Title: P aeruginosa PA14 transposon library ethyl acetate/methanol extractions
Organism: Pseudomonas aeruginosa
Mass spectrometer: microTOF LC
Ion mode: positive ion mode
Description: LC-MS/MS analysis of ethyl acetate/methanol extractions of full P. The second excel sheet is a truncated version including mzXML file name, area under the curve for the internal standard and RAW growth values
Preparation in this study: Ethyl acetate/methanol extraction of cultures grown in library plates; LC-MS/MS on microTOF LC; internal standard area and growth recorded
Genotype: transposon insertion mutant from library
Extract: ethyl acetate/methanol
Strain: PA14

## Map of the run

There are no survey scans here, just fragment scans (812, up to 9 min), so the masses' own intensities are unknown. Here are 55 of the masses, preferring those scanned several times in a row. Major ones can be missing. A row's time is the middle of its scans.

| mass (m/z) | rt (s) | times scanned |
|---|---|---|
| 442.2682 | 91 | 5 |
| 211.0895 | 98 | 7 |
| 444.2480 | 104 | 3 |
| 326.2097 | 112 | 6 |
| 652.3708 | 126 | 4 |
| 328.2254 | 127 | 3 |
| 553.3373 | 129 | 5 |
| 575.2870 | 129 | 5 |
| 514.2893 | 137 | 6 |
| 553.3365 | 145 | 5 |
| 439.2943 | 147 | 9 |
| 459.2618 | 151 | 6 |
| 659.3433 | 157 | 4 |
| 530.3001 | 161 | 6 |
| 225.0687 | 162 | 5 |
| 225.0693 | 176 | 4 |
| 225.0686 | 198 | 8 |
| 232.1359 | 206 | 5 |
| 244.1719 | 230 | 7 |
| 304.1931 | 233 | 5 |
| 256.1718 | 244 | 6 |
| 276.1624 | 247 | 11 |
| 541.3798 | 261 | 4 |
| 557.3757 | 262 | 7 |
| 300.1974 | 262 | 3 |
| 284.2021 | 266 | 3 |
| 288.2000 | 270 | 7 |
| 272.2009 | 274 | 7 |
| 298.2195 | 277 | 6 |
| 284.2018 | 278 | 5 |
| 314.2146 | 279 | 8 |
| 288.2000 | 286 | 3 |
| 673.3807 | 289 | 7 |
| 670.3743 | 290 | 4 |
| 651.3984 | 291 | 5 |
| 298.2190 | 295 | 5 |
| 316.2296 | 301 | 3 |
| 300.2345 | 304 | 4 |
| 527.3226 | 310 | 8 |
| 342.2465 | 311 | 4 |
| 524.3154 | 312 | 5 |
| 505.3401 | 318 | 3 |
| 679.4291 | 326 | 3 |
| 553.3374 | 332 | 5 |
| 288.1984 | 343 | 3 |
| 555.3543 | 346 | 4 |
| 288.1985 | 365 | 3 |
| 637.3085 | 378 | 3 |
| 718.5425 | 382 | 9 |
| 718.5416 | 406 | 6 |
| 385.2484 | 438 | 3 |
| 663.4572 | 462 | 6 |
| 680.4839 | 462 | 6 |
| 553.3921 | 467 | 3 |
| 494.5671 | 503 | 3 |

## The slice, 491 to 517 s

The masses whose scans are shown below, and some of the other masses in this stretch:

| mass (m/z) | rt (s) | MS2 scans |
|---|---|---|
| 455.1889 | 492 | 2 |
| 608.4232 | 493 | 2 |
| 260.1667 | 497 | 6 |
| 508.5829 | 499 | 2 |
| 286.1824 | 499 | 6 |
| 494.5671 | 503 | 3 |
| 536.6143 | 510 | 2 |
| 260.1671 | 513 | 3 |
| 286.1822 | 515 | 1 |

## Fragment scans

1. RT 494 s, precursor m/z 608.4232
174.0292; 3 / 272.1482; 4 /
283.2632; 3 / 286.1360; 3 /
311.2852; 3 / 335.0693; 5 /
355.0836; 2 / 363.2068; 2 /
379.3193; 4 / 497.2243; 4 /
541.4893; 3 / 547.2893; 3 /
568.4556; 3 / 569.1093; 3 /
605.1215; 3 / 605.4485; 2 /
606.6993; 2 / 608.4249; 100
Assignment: Tentative composition C36H60NNaO3P+. Another ion of the same compound would help confirm this.

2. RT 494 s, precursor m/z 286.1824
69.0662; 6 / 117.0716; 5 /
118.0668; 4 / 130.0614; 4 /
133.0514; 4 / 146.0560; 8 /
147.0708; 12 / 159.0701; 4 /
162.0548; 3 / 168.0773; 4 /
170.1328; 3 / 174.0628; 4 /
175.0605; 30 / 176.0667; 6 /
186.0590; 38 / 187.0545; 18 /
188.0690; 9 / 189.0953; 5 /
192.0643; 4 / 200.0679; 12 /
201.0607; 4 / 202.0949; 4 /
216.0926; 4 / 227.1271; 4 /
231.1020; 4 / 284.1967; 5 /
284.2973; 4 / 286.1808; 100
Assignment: Tentative composition C18H24NO2+. A better scan would help confirm this. Some main peaks are unassigned, so the spectrum may be mixed.

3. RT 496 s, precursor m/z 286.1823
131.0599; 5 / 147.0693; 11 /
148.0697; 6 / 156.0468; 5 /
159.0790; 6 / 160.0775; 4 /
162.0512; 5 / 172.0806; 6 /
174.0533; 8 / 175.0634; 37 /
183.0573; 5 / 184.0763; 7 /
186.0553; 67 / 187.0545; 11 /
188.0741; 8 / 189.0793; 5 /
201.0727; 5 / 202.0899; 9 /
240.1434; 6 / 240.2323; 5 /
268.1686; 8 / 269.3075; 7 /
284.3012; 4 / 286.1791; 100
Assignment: Reads as calcium adduct ion (CaC15H29NNa+). (p = 0.79)

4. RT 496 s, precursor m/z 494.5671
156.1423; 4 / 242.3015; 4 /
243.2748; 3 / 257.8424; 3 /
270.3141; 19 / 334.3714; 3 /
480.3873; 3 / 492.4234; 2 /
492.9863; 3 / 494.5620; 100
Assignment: Tentative composition C34H72N+.

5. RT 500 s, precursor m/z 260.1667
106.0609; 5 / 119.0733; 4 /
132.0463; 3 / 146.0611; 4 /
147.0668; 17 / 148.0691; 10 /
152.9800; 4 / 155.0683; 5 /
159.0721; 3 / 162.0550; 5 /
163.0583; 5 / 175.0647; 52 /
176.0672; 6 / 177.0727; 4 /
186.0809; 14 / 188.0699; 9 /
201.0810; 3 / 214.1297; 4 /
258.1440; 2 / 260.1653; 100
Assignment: [M+H]+ of C16H21NO2; best candidate, uncertain: 2-heptyl-3-hydroxy-4(1H)-Quinolone, CCCCCCCc1nc2ccccc2c(O)c1O. (p = 0.66).
Structure candidates for C16H21NO2 [M+H]+, most likely first: 66% 2-heptyl-3-hydroxy-4(1H)-Quinolone, CCCCCCCc1nc2ccccc2c(O)c1O; 34% something else
Peak assignments: m/z 132.0463 C8H6NO+; m/z 146.0611 C9H8NO+; m/z 162.0550 C9H8NO2+ loss of C7H14; m/z 188.0699 C11H10NO2+ loss of C5H12; m/z 260.1653 C16H22NO2+ (precursor)

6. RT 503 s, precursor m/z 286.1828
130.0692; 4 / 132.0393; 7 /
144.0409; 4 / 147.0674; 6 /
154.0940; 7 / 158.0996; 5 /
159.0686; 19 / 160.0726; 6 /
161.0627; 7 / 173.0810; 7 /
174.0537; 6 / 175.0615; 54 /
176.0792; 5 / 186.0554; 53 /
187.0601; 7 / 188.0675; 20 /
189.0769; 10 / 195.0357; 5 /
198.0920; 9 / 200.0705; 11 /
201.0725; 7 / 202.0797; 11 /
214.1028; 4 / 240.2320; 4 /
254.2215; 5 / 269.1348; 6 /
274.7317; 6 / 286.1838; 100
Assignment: Tentative composition C18H24NO2+. (p = 0.61).
Peak assignments: m/z 174.0537 C10H8NO2+; m/z 186.0554 C11H8NO2+; m/z 198.0920 C13H12NO+ loss of C5H12O; m/z 200.0705 C12H10NO2+ loss of C6H14

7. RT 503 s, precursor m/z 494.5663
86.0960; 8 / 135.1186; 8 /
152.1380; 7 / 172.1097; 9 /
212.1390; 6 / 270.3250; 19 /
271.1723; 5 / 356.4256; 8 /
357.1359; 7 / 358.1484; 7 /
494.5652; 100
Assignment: Tentative composition C34H72N+. A better scan would help confirm this.

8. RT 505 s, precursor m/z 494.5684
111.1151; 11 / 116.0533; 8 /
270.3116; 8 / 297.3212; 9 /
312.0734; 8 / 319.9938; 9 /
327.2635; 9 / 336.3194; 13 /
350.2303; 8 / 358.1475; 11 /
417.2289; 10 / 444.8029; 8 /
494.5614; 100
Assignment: Tentative composition C34H72N+. A better scan would help confirm this.

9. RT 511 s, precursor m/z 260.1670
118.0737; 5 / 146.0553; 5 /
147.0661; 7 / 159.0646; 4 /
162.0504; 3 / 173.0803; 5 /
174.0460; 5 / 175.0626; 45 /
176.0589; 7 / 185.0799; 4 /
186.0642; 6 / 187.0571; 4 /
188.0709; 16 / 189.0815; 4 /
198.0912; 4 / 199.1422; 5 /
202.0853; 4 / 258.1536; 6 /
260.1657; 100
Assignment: [M+H]+ of C16H21NO2; best candidate, uncertain: 2-heptyl-3-hydroxy-4(1H)-Quinolone, CCCCCCCc1nc2ccccc2c(O)c1O. (p = 0.52).
Structure candidates for C16H21NO2 [M+H]+, most likely first: 52% 2-heptyl-3-hydroxy-4(1H)-Quinolone, CCCCCCCc1nc2ccccc2c(O)c1O; 48% something else
Peak assignments: m/z 188.0709 C11H10NO2+ loss of C5H12; m/z 198.0912 C13H12NO+; m/z 202.0853 C12H12NO2+ loss of C4H10; m/z 260.1657 C16H22NO2+ (precursor)

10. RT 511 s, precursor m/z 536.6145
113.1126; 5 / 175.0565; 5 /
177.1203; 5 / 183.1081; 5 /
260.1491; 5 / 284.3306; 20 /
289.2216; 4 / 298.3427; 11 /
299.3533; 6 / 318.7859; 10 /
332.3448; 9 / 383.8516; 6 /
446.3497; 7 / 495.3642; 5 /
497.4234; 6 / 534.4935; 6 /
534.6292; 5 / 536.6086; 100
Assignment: Tentative composition C37H78N+.

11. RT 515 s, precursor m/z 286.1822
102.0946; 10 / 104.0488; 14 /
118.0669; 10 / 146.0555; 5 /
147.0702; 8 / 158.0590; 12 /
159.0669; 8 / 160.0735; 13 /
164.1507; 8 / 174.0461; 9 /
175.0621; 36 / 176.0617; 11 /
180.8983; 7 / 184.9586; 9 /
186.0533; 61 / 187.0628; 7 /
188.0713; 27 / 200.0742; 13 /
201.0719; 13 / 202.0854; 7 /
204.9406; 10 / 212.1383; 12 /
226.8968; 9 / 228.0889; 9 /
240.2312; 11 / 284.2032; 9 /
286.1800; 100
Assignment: Ion C18H24NO2+, likely [M+H]+ of C18H23NO2; structure open. A better scan would help confirm this. (p = 0.80).
Peak assignments: m/z 104.0488 C7H6N+; m/z 118.0669 C8H8N+; m/z 158.0590 C10H8NO+; m/z 186.0533 C11H8NO2+; m/z 188.0713 C11H10NO2+ loss of C7H14; m/z 202.0854 C12H12NO2+ loss of C6H12; m/z 286.1800 C18H24NO2+ (precursor)

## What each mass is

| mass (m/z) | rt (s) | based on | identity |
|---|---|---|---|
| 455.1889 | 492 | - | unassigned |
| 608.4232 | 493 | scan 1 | tentatively C36H60NNaO3P+ |
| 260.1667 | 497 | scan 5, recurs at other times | tentatively 2-heptyl-3-hydroxy-4(1H)-Quinolone, C16H21NO2 [M+H]+ (perhaps background, or a peak's tail) |
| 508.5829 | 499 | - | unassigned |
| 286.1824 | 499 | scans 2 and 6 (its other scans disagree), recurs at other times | tentatively C18H24NO2+ (the spectrum may be mixed) (perhaps background, or a peak's tail) |
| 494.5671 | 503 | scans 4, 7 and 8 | tentatively C34H72N+ |
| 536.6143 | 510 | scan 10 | tentatively C37H78N+ |
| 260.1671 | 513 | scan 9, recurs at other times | tentatively 2-heptyl-3-hydroxy-4(1H)-Quinolone, C16H21NO2 [M+H]+ (perhaps background, or a peak's tail) |
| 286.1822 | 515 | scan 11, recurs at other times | probably C18H23NO2 [M+H]+ (perhaps background, or a peak's tail) |